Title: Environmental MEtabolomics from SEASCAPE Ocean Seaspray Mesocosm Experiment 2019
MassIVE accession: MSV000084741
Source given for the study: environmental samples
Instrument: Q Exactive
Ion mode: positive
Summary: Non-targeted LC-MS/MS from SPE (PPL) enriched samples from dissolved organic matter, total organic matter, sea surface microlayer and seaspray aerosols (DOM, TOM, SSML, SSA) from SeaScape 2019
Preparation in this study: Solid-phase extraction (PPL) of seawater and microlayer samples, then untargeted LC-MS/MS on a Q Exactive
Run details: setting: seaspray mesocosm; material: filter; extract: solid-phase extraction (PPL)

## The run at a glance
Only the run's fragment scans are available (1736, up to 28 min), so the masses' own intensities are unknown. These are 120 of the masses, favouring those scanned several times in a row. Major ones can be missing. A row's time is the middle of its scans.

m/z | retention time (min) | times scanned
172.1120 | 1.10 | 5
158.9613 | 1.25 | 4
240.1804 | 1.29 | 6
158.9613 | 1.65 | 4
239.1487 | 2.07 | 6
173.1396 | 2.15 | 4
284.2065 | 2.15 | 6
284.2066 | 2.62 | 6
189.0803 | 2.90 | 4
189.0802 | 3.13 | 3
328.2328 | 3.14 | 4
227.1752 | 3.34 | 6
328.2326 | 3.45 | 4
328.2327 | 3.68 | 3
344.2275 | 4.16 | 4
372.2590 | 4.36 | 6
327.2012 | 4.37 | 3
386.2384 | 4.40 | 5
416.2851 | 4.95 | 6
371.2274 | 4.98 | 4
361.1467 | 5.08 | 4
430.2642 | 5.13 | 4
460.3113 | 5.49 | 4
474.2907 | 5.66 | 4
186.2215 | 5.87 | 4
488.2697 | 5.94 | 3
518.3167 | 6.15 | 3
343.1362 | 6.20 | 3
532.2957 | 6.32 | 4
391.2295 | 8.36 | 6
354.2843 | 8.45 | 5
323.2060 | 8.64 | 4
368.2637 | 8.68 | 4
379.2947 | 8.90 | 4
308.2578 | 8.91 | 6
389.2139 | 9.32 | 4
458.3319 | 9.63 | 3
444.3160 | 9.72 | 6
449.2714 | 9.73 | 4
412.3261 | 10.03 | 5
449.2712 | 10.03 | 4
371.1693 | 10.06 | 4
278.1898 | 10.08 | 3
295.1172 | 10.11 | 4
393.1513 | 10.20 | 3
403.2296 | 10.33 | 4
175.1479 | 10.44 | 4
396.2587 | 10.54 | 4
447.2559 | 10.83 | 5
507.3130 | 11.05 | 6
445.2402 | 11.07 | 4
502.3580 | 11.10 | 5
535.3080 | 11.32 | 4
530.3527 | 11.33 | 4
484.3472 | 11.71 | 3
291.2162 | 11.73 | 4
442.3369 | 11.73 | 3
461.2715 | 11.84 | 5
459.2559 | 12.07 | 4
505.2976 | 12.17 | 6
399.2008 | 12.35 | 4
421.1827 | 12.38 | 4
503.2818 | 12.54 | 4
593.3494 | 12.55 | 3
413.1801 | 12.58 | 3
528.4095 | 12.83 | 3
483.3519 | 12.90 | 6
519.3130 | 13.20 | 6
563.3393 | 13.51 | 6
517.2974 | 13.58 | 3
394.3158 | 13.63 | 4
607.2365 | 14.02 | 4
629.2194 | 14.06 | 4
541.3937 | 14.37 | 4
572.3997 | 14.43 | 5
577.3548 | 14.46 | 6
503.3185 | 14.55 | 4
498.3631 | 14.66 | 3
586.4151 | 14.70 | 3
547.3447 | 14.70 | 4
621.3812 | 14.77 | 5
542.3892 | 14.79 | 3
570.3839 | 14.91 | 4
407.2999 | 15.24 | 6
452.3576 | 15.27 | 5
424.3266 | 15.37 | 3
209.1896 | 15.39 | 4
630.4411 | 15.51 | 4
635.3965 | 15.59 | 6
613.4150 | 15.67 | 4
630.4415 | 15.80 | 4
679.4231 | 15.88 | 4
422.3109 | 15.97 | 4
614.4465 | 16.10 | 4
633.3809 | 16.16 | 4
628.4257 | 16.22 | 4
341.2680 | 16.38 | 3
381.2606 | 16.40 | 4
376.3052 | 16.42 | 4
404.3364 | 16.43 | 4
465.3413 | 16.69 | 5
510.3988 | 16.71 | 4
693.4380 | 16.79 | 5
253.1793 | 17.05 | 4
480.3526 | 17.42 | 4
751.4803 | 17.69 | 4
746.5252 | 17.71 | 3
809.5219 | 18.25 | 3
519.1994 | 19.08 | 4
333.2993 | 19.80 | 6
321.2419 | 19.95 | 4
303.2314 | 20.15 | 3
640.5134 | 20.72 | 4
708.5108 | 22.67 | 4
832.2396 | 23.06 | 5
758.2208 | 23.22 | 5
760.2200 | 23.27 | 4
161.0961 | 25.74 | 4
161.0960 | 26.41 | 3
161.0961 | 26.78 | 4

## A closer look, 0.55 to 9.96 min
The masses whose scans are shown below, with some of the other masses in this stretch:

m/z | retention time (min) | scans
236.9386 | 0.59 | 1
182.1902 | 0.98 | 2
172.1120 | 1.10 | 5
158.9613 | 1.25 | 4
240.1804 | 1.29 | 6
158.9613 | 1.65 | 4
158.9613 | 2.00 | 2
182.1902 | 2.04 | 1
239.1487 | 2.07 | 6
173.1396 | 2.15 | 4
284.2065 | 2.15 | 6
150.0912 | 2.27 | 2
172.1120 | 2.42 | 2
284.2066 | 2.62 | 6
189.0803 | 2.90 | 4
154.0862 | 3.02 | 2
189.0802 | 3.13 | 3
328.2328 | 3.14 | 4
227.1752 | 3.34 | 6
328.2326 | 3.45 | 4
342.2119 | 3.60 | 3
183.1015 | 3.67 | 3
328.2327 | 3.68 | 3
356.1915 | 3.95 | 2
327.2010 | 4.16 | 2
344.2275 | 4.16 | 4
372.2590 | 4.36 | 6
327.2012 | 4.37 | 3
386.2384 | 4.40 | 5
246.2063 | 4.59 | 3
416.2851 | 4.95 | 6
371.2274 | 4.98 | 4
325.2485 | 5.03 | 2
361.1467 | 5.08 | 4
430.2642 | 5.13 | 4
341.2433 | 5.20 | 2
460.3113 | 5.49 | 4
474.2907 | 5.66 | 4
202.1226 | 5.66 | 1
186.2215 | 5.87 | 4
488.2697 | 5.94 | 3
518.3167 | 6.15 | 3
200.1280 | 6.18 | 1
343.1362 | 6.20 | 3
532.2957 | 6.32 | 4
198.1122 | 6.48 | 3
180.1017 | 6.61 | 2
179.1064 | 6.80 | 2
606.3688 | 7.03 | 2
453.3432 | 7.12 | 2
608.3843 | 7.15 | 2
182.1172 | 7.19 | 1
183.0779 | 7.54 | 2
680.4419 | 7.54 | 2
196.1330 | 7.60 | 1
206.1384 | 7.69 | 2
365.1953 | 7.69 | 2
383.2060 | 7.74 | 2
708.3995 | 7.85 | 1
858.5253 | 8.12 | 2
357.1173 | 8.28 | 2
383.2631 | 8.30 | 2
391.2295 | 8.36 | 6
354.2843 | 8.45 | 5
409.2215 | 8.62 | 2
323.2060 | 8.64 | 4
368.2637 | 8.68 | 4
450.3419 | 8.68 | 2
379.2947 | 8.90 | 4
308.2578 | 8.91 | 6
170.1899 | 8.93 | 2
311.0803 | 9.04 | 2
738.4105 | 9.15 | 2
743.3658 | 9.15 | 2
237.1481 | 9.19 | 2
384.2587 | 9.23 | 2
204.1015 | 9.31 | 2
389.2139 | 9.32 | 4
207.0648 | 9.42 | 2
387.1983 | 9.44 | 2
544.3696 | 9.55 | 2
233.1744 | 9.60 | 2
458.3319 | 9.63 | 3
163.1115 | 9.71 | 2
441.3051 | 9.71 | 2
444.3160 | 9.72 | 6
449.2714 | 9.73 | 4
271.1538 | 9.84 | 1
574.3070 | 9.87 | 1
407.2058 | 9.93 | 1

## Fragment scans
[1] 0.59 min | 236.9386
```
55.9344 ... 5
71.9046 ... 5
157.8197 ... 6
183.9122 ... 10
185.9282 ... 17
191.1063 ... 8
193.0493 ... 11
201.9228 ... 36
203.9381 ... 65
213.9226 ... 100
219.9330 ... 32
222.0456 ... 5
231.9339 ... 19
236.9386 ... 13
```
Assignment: Reads as inorganic or metal-containing ion.

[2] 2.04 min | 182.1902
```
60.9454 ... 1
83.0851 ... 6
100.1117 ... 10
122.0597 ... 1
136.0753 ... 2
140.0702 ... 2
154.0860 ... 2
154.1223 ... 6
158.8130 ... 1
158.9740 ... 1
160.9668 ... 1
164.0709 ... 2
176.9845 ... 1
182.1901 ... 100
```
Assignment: The ion is C12H24N+.
Peak assignments: 83.0851 C6H11+ | 100.1117 C6H14N+ | 182.1901 C12H24N+ (precursor)

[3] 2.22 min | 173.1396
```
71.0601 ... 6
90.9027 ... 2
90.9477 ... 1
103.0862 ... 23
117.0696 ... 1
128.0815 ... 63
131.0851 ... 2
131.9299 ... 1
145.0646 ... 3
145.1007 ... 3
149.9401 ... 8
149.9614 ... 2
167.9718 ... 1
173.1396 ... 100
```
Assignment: C7H17N4O+; most likely C7H16N4O as [M+H]+. No structure assigned.
Peak assignments: 71.0601 C3H7N2+ | 103.0862 C4H11N2O+ | 128.0815 C5H10N3O+ | 173.1396 C7H17N4O+ (precursor)

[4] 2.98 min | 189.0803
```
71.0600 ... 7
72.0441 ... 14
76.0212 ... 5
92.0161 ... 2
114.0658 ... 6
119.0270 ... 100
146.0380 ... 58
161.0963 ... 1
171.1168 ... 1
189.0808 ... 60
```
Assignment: C6H13N4OS+; most likely C6H12N4OS as [M+H]+. No structure assigned.
Peak assignments: 71.0600 C3H7N2+ | 72.0441 C3H6NO+ | 76.0212 C2H6NS+ | 114.0658 C4H8N3O+ | 119.0270 C3H7N2OS+ | 146.0380 C4H8N3OS+ | 189.0808 C6H13N4OS+ (precursor)
Structure candidates for C6H12N4OS [M+H]+, most likely first: CN(C)c1nsc(OCCN)n1 (in silico) 14% | none of these 86%

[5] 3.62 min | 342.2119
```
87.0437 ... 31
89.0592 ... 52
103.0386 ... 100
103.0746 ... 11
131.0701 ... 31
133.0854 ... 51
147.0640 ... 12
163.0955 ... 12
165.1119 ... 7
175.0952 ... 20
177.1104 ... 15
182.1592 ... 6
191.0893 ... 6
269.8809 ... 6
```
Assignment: Tentatively CCOC(=O)COCCOCCOCCOCCOCCO or a related isomer (C14H28O8, [M+NH4]+).
Peak assignments: 87.0437 C4H7O2+ | 89.0592 C4H9O2+ | 103.0386 C4H7O3+ | 103.0746 C5H11O2+ | 131.0701 C6H11O3+ | 133.0854 C6H13O3+ | 147.0640 C6H11O4+ | 163.0955 C7H15O4+ | 165.1119 C7H17O4+ | 175.0952 C8H15O4+
Structure candidates for C14H28O8 [M+NH4]+, most likely first: CCOC(=O)COCCOCCOCCOCCOCCO 42% | none of these 58%

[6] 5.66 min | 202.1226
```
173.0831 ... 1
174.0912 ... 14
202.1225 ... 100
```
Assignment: The ion is C13H16NO+. Likely class: Quinolines and derivatives.
Peak assignments: 174.0912 C11H12NO+ | 202.1225 C13H16NO+ (precursor)
Structure candidates for C13H15NO [M+H]+, most likely first: 6-ethoxy-2,4-dimethylquinoline, CCOc1ccc2nc(C)cc(C)c2c1 26% | none of these 74%

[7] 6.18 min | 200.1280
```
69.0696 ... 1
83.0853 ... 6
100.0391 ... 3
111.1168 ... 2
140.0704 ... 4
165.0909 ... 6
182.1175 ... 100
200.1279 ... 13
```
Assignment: The ion is C10H18NO3+.
Peak assignments: 83.0853 C6H11+ | 165.0909 C10H13O2+ | 182.1175 C10H16NO2+ | 200.1279 C10H18NO3+ (precursor)

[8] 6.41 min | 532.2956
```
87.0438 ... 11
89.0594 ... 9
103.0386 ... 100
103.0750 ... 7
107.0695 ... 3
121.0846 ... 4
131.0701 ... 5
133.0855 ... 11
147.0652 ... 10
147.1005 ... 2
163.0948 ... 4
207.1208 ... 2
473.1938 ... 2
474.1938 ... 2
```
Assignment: C22H46NO13+; most likely C22H42O13 as [M+NH4]+. No structure assigned. Likely class: Carboxylic acids and derivatives.
Peak assignments: 87.0438 C4H7O2+ | 89.0594 C4H9O2+ | 103.0386 C4H7O3+ | 103.0750 C5H11O2+ | 131.0701 C6H11O3+ | 133.0855 C6H13O3+ | 147.0652 C6H11O4+
Structure candidates for C22H42O13 [M+NH4]+, most likely first: COC(=O)CCOCCOCCOCCOCCOCCOCCOCCOCCOCC(=O)O 21% | O=CCOCCOCCOCCOCCOCCOCCOCCOCCOCCOCC(=O)O 18% | COC(=O)COCCOCCOCCOCCOCCOCCOCCOCCOCC(=O)OC 6% | CC(=O)OCCOCCOCCOCCOCCOCCOCCOCCOCCOCC(=O)O 6% | none of these 49%

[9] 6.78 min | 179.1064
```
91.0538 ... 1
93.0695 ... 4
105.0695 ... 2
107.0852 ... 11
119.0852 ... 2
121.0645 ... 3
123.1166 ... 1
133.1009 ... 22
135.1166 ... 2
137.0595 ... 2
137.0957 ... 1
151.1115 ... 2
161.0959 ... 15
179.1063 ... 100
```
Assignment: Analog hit: Loliolide | CC1(C)CC(O)CC2(C)OC(=O)C=C12 | [M+H]+ | delta -18.0106 | -H2O. Ion formula C11H15O2+. Most simply water lost: an anhydro form, or an in-source dehydration ion of the same compound, position undetermined. The scaffold is a hypothesis.
Peak assignments: 91.0538 C7H7+ | 93.0695 C7H9+ | 105.0695 C8H9+ | 107.0852 C8H11+ | 119.0852 C9H11+ | 121.0645 C8H9O+ | 123.1166 C9H15+ | 133.1009 C10H13+ | 135.1166 C10H15+ | 137.0595 C8H9O2+ | 137.0957 C9H13O+ | 151.1115 C10H15O+ | 161.0959 C11H13O+ | 179.1063 C11H15O2+ (precursor)

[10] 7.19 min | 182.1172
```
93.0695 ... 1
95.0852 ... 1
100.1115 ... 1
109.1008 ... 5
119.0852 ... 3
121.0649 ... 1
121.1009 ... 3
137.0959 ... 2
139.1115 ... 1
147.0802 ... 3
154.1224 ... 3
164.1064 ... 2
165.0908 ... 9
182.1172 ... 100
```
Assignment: The ion is C10H16NO2+.
Peak assignments: 93.0695 C7H9+ | 95.0852 C7H11+ | 100.1115 C6H14N+ | 109.1008 C8H13+ | 119.0852 C9H11+ | 121.0649 C8H9O+ | 121.1009 C9H13+ | 137.0959 C9H13O+ | 139.1115 C9H15O+ | 147.0802 C10H11O+ | 154.1224 C9H16NO+ | 164.1064 C10H14NO+ | 165.0908 C10H13O2+ | 182.1172 C10H16NO2+ (precursor)

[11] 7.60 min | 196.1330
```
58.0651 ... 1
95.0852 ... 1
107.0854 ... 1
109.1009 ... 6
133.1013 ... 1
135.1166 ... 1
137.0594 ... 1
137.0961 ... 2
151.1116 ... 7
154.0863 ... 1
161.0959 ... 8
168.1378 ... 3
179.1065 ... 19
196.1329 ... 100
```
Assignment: The ion is C11H18NO2+.
Peak assignments: 58.0651 C3H8N+ | 95.0852 C7H11+ | 107.0854 C8H11+ | 109.1009 C8H13+ | 133.1013 C10H13+ | 135.1166 C10H15+ | 137.0594 C8H9O2+ | 137.0961 C9H13O+ | 151.1116 C10H15O+ | 154.0863 C8H12NO2+ | 161.0959 C11H13O+ | 168.1378 C10H18NO+ | 179.1065 C11H15O2+ | 196.1329 C11H18NO2+ (precursor)

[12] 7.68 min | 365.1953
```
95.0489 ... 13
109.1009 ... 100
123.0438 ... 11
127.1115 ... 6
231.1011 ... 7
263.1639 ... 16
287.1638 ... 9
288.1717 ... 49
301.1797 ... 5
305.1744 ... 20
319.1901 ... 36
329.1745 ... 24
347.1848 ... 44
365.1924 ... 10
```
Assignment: The ion is C20H29O6+.
Peak assignments: 95.0489 C6H7O+ | 109.1009 C8H13+ | 123.0438 C7H7O2+ | 127.1115 C8H15O+ | 231.1011 C14H15O3+ | 263.1639 C16H23O3+ | 287.1638 C18H23O3+ | 288.1717 C18H24O3+• | 301.1797 C19H25O3+ | 305.1744 C18H25O4+ | 319.1901 C19H27O4+ | 329.1745 C20H25O4+ | 347.1848 C20H27O5+ | 365.1924 C20H29O6+ (precursor)

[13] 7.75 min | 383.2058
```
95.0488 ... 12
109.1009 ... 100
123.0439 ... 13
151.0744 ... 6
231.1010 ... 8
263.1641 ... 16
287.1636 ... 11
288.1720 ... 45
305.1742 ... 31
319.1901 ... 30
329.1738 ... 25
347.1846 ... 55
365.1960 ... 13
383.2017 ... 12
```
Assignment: C20H31O7+; most likely C20H30O7 as [M+H]+. No structure assigned.
Peak assignments: 95.0488 C6H7O+ | 109.1009 C8H13+ | 123.0439 C7H7O2+ | 151.0744 C9H11O2+ | 263.1641 C16H23O3+ | 287.1636 C18H23O3+ | 288.1720 C18H24O3+• | 305.1742 C18H25O4+ | 319.1901 C19H27O4+ | 329.1738 C20H25O4+ | 347.1846 C20H27O5+ | 365.1960 C20H29O6+ | 383.2017 C20H31O7+ (precursor)

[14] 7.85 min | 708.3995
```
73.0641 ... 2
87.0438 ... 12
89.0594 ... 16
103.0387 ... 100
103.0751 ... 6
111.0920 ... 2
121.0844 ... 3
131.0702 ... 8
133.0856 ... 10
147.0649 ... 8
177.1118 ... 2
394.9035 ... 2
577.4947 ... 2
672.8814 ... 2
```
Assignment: C30H62NO17+; most likely C30H58O17 as [M+NH4]+. No structure assigned. Likely class: Carboxylic acids and derivatives.
Peak assignments: 87.0438 C4H7O2+ | 89.0594 C4H9O2+ | 103.0387 C4H7O3+ | 103.0751 C5H11O2+ | 131.0702 C6H11O3+ | 133.0856 C6H13O3+ | 147.0649 C6H11O4+
Structure candidates for C30H58O17 [M+NH4]+, most likely first: COC(=O)CCOCCOCCOCCOCCOCCOCCOCCOCCOCCOCCOCCOCCOCC(=O)O 30% | COC(=O)COCCOCCOCCOCCOCCOCCOCCOCCOCCOCCOCCOCCOCC(=O)OC 9% | CC(=O)OCCOCCOCCOCCOCCOCCOCCOCCOCCOCCOCCOCCOCCOCC(=O)O (in silico) 6% | none of these 55%

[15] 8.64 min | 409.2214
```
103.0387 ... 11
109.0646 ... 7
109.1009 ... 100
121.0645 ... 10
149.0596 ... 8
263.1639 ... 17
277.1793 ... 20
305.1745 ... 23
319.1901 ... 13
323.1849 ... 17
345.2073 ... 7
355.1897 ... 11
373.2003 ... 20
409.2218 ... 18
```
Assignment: The ion is C22H33O7+.
Peak assignments: 103.0387 C4H7O3+ | 109.0646 C7H9O+ | 109.1009 C8H13+ | 121.0645 C8H9O+ | 149.0596 C9H9O2+ | 263.1639 C16H23O3+ | 277.1793 C17H25O3+ | 305.1745 C18H25O4+ | 319.1901 C19H27O4+ | 323.1849 C18H27O5+ | 355.1897 C22H27O4+ | 373.2003 C22H29O5+ | 409.2218 C22H33O7+ (precursor)

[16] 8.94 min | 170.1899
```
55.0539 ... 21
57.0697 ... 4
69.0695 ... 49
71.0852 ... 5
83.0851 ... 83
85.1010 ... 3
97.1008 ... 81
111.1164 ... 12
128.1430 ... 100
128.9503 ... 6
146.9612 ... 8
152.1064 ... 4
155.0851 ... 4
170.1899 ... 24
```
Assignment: C11H24N+; most likely C11H23N as [M+H]+. No structure assigned. Likely class: Organonitrogen compounds.
Peak assignments: 55.0539 C4H7+ | 69.0695 C5H9+ | 71.0852 C5H11+ | 83.0851 C6H11+ | 97.1008 C7H13+ | 111.1164 C8H15+ | 128.1430 C8H18N+ | 170.1899 C11H24N+ (precursor)
Structure candidates for C11H23N [M+H]+, most likely first: undec-5-en-1-amine, CCCCCC=CCCCCN 34% | none of these 66%

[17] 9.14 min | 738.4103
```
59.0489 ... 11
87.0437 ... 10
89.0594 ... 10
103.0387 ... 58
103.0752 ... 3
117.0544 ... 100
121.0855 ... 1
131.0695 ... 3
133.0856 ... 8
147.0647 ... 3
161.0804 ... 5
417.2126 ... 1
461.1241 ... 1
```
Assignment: [M+NH4]+ of C31H60O18; best candidate, uncertain: COC(=O)COCCOCCOCCOCCOCCOCCOCCOCCOCCOCCOCCOCCOCCOCC(=O)O. Likely class: Carboxylic acids and derivatives.
Peak assignments: 59.0489 C3H7O+ | 87.0437 C4H7O2+ | 89.0594 C4H9O2+ | 103.0387 C4H7O3+ | 117.0544 C5H9O3+ | 133.0856 C6H13O3+ | 161.0804 C7H13O4+
Structure candidates for C31H60O18 [M+NH4]+, most likely first: COC(=O)COCCOCCOCCOCCOCCOCCOCCOCCOCCOCCOCCOCCOCCOCC(=O)O 54% | none of these 46%

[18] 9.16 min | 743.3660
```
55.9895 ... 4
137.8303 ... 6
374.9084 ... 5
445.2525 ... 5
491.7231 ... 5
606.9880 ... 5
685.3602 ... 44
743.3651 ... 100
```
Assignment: Comes out with scan 17, and together they fit one molecule, C31H60O18, as [M+NH4]+ there and [M+Na]+ here. So this ion is probably C31H60NaO18+.
Peak assignments: 685.3602 C29H58NaO16+ | 743.3651 C31H60NaO18+ (precursor)

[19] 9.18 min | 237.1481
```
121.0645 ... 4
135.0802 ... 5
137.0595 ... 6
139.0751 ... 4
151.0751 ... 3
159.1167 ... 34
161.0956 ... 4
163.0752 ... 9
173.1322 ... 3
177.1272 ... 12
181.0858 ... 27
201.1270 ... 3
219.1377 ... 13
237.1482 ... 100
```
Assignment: C14H21O3+; most likely C14H20O3 as [M+H]+. No structure assigned.
Peak assignments: 121.0645 C8H9O+ | 135.0802 C9H11O+ | 137.0595 C8H9O2+ | 139.0751 C8H11O2+ | 151.0751 C9H11O2+ | 159.1167 C12H15+ | 161.0956 C11H13O+ | 163.0752 C10H11O2+ | 173.1322 C13H17+ | 177.1272 C12H17O+ | 181.0858 C10H13O3+ | 201.1270 C14H17O+ | 219.1377 C14H19O2+ | 237.1482 C14H21O3+ (precursor)

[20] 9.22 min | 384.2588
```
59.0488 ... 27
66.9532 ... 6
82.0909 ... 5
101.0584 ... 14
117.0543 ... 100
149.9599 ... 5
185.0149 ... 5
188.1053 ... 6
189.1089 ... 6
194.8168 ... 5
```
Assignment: C17H38NO8+; most likely C17H34O8 as [M+NH4]+. No structure assigned. This ion alone may not settle the call.
Peak assignments: 59.0488 C3H7O+ | 117.0543 C5H9O3+

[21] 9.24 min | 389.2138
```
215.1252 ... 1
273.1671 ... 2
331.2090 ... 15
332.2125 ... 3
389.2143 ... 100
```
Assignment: C17H34NaO8+; most likely C17H34O8 as [M+Na]+. No structure assigned.
Peak assignments: 273.1671 C12H26NaO5+ | 331.2090 C15H32NaO6+ | 389.2143 C17H34NaO8+ (precursor)
Structure candidates for C17H34O8 [M+Na]+, most likely first: CC(O)COC(C)COC(C)COC(C)COC(C)COCC(=O)O (in silico) 9% | CC(CO)OCC(C)OCC(C)OCC(C)OCC(C)OCC(=O)O (in silico) 7% | none of these 84%

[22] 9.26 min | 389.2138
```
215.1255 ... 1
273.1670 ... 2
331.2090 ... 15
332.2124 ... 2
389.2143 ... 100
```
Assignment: C17H34NaO8+; most likely C17H34O8 as [M+Na]+. No structure assigned.
Peak assignments: 273.1670 C12H26NaO5+ | 331.2090 C15H32NaO6+ | 389.2143 C17H34NaO8+ (precursor)
Structure candidates for C17H34O8 [M+Na]+, most likely first: CC(O)COC(C)COC(C)COC(C)COC(C)COCC(=O)O (in silico) 9% | CC(CO)OCC(C)OCC(C)OCC(C)OCC(C)OCC(=O)O (in silico) 7% | none of these 84%

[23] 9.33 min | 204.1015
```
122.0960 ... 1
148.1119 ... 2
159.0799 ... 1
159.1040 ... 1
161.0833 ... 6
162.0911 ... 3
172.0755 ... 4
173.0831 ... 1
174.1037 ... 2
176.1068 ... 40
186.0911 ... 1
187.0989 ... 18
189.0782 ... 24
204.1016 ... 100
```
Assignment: The ion is C12H14NO2+.
Peak assignments: 148.1119 C10H14N+ | 161.0833 C10H11NO+• | 162.0911 C10H12NO+ | 172.0755 C11H10NO+ | 176.1068 C11H14NO+ | 187.0989 C12H13NO+• | 189.0782 C11H11NO2+• | 204.1016 C12H14NO2+ (precursor)

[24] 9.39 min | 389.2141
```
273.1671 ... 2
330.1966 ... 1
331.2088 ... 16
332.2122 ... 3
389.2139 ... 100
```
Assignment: C17H34NaO8+; most likely C17H34O8 as [M+Na]+. No structure assigned.
Peak assignments: 273.1671 C12H26NaO5+ | 331.2088 C15H32NaO6+ | 389.2139 C17H34NaO8+ (precursor)
Structure candidates for C17H34O8 [M+Na]+, most likely first: CC(O)COC(C)COC(C)COC(C)COC(C)COCC(=O)O (in silico) 9% | CC(CO)OCC(C)OCC(C)OCC(C)OCC(C)OCC(=O)O (in silico) 7% | none of these 84%

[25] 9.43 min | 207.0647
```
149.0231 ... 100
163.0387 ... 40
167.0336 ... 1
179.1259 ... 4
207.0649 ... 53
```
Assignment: The ion is C11H11O4+.
Peak assignments: 149.0231 C8H5O3+ | 163.0387 C9H7O3+ | 207.0649 C11H11O4+ (precursor)

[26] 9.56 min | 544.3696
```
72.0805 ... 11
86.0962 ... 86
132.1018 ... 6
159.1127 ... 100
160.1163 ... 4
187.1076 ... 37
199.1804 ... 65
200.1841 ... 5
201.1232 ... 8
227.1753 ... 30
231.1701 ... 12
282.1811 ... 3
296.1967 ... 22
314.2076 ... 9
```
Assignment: C26H50N5O7+; most likely C26H49N5O7 as [M+H]+. No structure assigned. Likely class: Carboxylic acids and derivatives.
Peak assignments: 72.0805 C4H10N+ | 86.0962 C5H12N+ | 132.1018 C6H14NO2+ | 159.1127 C7H15N2O2+ | 187.1076 C8H15N2O3+ | 199.1804 C11H23N2O+ | 201.1232 C9H17N2O3+ | 227.1753 C12H23N2O2+ | 231.1701 C11H23N2O3+ | 296.1967 C15H26N3O3+ | 314.2076 C15H28N3O4+

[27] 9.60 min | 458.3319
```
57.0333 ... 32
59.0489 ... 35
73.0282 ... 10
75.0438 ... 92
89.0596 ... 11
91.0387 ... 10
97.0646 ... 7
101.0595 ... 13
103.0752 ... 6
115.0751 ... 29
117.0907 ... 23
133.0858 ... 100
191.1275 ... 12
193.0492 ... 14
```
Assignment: C21H48NO9+; most likely C21H44O9 as [M+NH4]+. No structure assigned.
Peak assignments: 57.0333 C3H5O+ | 59.0489 C3H7O+ | 73.0282 C3H5O2+ | 75.0438 C3H7O2+ | 89.0596 C4H9O2+ | 91.0387 C3H7O3+ | 97.0646 C6H9O+ | 101.0595 C5H9O2+ | 103.0752 C5H11O2+ | 115.0751 C6H11O2+ | 117.0907 C6H13O2+ | 133.0858 C6H13O3+ | 191.1275 C9H19O4+
Structure candidates for C21H44O9 [M+NH4]+, most likely first: CC(O)COC(C)COCC(COCC(C)OCC(C)O)OCC(C)OCC(C)O 19% | CC(CO)OCC(C)OCC(C)OCC(C)OCC(C)OCC(C)OCC(O)CO 11% | none of these 70%

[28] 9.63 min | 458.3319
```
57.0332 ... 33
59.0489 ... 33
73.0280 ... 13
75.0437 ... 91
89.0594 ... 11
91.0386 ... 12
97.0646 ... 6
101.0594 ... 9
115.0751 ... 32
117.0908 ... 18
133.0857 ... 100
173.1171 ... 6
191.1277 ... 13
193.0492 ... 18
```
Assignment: C21H48NO9+; most likely C21H44O9 as [M+NH4]+. No structure assigned.
Peak assignments: 57.0332 C3H5O+ | 59.0489 C3H7O+ | 73.0280 C3H5O2+ | 75.0437 C3H7O2+ | 89.0594 C4H9O2+ | 91.0386 C3H7O3+ | 97.0646 C6H9O+ | 101.0594 C5H9O2+ | 115.0751 C6H11O2+ | 117.0908 C6H13O2+ | 133.0857 C6H13O3+ | 173.1171 C9H17O3+ | 191.1277 C9H19O4+
Structure candidates for C21H44O9 [M+NH4]+, most likely first: CC(O)COC(C)COCC(COCC(C)OCC(C)O)OCC(C)OCC(C)O 19% | CC(CO)OCC(C)OCC(C)OCC(C)OCC(C)OCC(C)OCC(O)CO 11% | none of these 70%

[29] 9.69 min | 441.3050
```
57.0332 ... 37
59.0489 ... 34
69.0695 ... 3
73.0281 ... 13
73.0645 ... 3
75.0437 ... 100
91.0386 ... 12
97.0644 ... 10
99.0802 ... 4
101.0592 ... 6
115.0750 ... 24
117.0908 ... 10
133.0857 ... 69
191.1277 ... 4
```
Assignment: Appears at about the same time as scan 27, and the two masses fit one molecule, C21H44O9, as [M+NH4]+ there and [M+H]+ here. So this ion is probably C21H45O9+.
Peak assignments: 57.0332 C3H5O+ | 59.0489 C3H7O+ | 73.0281 C3H5O2+ | 75.0437 C3H7O2+ | 99.0802 C6H11O+ | 115.0750 C6H11O2+ | 117.0908 C6H13O2+ | 133.0857 C6H13O3+ | 191.1277 C9H19O4+

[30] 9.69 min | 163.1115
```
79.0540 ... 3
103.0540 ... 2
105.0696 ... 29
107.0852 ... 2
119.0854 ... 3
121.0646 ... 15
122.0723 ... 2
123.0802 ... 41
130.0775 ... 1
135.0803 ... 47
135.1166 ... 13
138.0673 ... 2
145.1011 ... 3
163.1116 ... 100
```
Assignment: The ion is C11H15O+.
Peak assignments: 79.0540 C6H7+ | 105.0696 C8H9+ | 107.0852 C8H11+ | 119.0854 C9H11+ | 121.0646 C8H9O+ | 123.0802 C8H11O+ | 135.0803 C9H11O+ | 135.1166 C10H15+ | 145.1011 C11H13+ | 163.1116 C11H15O+ (precursor)

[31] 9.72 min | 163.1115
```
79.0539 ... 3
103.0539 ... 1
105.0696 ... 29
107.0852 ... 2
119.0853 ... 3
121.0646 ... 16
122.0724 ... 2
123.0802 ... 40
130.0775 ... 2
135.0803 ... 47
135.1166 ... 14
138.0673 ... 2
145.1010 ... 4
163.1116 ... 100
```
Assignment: The ion is C11H15O+.
Peak assignments: 79.0539 C6H7+ | 105.0696 C8H9+ | 107.0852 C8H11+ | 119.0853 C9H11+ | 121.0646 C8H9O+ | 123.0802 C8H11O+ | 135.0803 C9H11O+ | 135.1166 C10H15+ | 145.1010 C11H13+ | 163.1116 C11H15O+ (precursor)

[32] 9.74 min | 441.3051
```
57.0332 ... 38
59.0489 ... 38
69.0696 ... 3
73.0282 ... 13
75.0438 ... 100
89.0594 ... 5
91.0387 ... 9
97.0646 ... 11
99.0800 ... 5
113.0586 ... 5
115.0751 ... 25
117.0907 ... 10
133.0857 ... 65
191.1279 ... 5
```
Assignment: Elutes with scan 27, and the two masses fit one molecule, C21H44O9, as [M+NH4]+ there and [M+H]+ here. That would make the ion C21H45O9+.
Peak assignments: 57.0332 C3H5O+ | 59.0489 C3H7O+ | 73.0282 C3H5O2+ | 75.0438 C3H7O2+ | 89.0594 C4H9O2+ | 99.0800 C6H11O+ | 115.0751 C6H11O2+ | 117.0907 C6H13O2+ | 133.0857 C6H13O3+ | 191.1279 C9H19O4+

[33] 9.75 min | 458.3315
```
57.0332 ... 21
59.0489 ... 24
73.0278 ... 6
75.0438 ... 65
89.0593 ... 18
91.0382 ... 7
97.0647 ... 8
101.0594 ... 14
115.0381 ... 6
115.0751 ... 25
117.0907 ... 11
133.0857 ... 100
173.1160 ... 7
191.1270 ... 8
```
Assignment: C21H48NO9+; most likely C21H44O9 as [M+NH4]+. No structure assigned.
Peak assignments: 57.0332 C3H5O+ | 59.0489 C3H7O+ | 73.0278 C3H5O2+ | 75.0438 C3H7O2+ | 89.0593 C4H9O2+ | 91.0382 C3H7O3+ | 97.0647 C6H9O+ | 101.0594 C5H9O2+ | 115.0381 C5H7O3+ | 115.0751 C6H11O2+ | 117.0907 C6H13O2+ | 133.0857 C6H13O3+ | 173.1160 C9H17O3+ | 191.1270 C9H19O4+
Structure candidates for C21H44O9 [M+NH4]+, most likely first: CC(O)COC(C)COCC(COCC(C)OCC(C)O)OCC(C)OCC(C)O 19% | CC(CO)OCC(C)OCC(C)OCC(C)OCC(C)OCC(C)OCC(O)CO 11% | none of these 70%

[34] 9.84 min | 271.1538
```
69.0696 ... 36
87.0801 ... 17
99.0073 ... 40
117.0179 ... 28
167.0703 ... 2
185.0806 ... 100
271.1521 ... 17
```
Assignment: Ion formula probably C14H23O5+.
Peak assignments: 69.0696 C5H9+ | 87.0801 C5H11O+ | 99.0073 C4H3O3+ | 117.0179 C4H5O4+ | 185.0806 C9H13O4+ | 271.1521 C14H23O5+ (precursor)

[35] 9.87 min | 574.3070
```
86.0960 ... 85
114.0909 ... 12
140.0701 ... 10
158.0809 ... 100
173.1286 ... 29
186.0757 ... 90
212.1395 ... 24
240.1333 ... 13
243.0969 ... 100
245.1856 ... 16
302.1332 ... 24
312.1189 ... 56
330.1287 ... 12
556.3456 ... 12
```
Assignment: C25H44N5O10+; most likely C25H43N5O10 as [M+H]+. No structure assigned.
Peak assignments: 86.0960 C5H12N+ | 114.0909 C6H12NO+ | 140.0701 C7H10NO2+ | 158.0809 C7H12NO3+ | 173.1286 C8H17N2O2+ | 186.0757 C8H12NO4+ | 212.1395 C10H18N3O2+ | 240.1333 C11H18N3O3+ | 243.0969 C10H15N2O5+ | 245.1856 C12H25N2O3+ | 302.1332 C12H20N3O6+ | 312.1189 C13H18N3O6+ | 330.1287 C13H20N3O7+

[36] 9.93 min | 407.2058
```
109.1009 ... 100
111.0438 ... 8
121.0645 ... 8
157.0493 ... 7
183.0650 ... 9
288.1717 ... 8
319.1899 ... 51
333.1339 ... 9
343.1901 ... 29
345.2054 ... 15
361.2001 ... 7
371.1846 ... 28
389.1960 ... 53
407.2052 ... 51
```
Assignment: C22H31O7+; most likely C22H30O7 as [M+H]+. No structure assigned.
Peak assignments: 109.1009 C8H13+ | 111.0438 C6H7O2+ | 121.0645 C8H9O+ | 157.0493 C7H9O4+ | 183.0650 C9H11O4+ | 319.1899 C19H27O4+ | 343.1901 C21H27O4+ | 345.2054 C21H29O4+ | 361.2001 C21H29O5+ | 371.1846 C22H27O5+ | 389.1960 C22H29O6+ | 407.2052 C22H31O7+ (precursor)

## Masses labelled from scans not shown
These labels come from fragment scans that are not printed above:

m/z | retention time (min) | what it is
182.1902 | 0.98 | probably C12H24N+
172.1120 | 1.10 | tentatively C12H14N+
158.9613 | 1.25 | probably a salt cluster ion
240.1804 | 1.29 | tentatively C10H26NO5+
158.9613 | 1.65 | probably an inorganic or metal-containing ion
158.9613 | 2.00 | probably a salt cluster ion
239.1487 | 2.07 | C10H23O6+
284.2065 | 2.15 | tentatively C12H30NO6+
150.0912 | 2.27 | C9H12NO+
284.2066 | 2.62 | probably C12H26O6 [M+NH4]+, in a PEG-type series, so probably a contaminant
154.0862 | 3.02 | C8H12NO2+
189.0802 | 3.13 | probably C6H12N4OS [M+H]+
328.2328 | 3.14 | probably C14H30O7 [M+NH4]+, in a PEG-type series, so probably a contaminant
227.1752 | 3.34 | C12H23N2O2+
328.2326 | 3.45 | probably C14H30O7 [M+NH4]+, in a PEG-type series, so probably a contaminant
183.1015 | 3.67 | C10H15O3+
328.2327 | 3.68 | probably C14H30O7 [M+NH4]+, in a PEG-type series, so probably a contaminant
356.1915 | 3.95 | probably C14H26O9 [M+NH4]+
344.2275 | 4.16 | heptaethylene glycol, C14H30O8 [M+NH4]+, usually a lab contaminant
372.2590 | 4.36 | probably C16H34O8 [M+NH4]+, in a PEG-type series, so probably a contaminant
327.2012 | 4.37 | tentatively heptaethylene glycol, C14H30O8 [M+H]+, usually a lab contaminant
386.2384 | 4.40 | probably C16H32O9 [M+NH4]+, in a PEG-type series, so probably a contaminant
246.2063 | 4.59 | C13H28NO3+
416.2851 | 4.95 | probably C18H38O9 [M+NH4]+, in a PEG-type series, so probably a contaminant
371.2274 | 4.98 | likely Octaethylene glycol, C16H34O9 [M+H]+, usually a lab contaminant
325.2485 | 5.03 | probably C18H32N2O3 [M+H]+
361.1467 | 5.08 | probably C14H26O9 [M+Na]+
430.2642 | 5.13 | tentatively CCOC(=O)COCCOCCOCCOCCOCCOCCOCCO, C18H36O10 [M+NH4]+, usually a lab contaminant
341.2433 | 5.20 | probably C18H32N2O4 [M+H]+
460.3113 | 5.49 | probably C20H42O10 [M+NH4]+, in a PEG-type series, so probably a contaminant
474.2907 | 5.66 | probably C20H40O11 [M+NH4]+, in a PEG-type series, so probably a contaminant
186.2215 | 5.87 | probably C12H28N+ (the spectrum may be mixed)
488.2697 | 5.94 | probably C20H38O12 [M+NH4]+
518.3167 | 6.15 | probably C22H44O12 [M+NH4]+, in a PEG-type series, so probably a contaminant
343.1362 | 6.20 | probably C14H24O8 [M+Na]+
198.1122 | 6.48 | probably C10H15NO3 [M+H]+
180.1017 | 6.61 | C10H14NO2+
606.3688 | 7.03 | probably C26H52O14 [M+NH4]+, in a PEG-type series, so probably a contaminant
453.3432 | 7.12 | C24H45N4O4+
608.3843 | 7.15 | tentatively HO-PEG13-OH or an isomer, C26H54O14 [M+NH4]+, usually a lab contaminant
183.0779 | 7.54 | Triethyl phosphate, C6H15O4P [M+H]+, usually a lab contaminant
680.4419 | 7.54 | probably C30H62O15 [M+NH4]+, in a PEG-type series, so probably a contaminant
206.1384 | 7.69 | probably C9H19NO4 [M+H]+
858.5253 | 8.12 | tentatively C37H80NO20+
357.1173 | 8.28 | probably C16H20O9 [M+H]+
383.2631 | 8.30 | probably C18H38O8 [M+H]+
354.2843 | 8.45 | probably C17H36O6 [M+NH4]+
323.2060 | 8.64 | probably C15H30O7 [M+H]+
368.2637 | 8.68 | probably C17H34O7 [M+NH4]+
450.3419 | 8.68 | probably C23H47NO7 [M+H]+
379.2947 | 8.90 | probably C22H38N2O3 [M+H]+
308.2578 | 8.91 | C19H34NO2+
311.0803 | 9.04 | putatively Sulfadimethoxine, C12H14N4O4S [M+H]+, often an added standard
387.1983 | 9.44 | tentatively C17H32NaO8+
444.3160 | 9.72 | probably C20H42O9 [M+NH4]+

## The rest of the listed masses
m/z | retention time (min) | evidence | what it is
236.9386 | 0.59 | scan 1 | probably an inorganic or metal-containing ion
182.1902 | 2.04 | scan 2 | C12H24N+
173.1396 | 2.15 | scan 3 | probably C7H16N4O [M+H]+
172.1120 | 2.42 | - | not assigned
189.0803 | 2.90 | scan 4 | probably C6H12N4OS [M+H]+
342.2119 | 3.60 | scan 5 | tentatively CCOC(=O)COCCOCCOCCOCCOCCO or an isomer, C14H28O8 [M+NH4]+, usually a lab contaminant
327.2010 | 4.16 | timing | probably [M+H]+ of the molecule that gives 344.2275 (heptaethylene glycol), usually a lab contaminant
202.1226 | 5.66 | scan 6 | C13H16NO+
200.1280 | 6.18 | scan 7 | C10H18NO3+
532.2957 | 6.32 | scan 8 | probably C22H42O13 [M+NH4]+
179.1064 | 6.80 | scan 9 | C11H15O2+
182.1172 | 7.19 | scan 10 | C10H16NO2+
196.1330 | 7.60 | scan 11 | C11H18NO2+
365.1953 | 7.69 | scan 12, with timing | probably [M+H-H2O]+ of the molecule that gives 383.2060 (C20H30O7)
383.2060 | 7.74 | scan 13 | probably C20H30O7 [M+H]+
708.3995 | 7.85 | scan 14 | probably C30H58O17 [M+NH4]+
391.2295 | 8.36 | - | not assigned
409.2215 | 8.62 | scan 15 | C22H33O7+
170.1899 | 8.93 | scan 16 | probably C11H23N [M+H]+
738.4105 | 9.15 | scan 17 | tentatively COC(=O)COCCOCCOCCOCCOCCOCCOCCOCCOCCOCCOCCOCCOCCOCC(=O)O, C31H60O18 [M+NH4]+, usually a lab contaminant
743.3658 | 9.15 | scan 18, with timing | probably [M+Na]+ of the molecule that gives 738.4105 (C31H60O18), usually a lab contaminant
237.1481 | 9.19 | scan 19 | probably C14H20O3 [M+H]+
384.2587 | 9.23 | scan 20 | probably C17H34O8 [M+NH4]+
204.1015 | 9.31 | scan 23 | C12H14NO2+
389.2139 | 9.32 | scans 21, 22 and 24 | probably C17H34O8 [M+Na]+
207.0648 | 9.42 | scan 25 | C11H11O4+
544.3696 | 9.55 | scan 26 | probably C26H49N5O7 [M+H]+
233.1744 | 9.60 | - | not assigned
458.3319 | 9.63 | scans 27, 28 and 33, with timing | probably [M+NH4]+ of the molecule that gives 441.3051 (C21H44O9)
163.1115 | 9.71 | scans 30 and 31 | C11H15O+
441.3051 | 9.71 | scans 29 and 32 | probably C21H44O9 [M+H]+
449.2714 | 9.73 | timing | probably [M+Na]+ of the molecule that gives 444.3160 (C20H42O9)
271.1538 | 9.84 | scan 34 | tentatively C14H23O5+
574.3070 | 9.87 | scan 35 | probably C25H43N5O10 [M+H]+
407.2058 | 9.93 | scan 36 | probably C22H30O7 [M+H]+

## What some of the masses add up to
- At 4.16 min, 2 masses probably come from one molecule, heptaethylene glycol (C14H30O8), usually a lab contaminant: 344.2275 [M+NH4]+ and 327.2010 [M+H]+.
- At 7.74 min, 2 masses probably come from one molecule, C20H30O7: 383.2060 [M+H]+ and 365.1953 [M+H-H2O]+.
- At 9.15 min, 2 masses probably come from one molecule, tentatively COC(=O)COCCOCCOCCOCCOCCOCCOCCOCCOCCOCCOCCOCCOCCOCC(=O)O (C31H60O18), usually a lab contaminant: 738.4105 [M+NH4]+ and 743.3658 [M+Na]+.
- At 9.71 min, 2 masses probably come from one molecule, C21H44O9: 441.3051 [M+H]+ and 458.3319 [M+NH4]+.
- At 9.72 min, 2 masses probably come from one molecule, C20H42O9: 444.3160 [M+NH4]+ and 449.2714 [M+Na]+.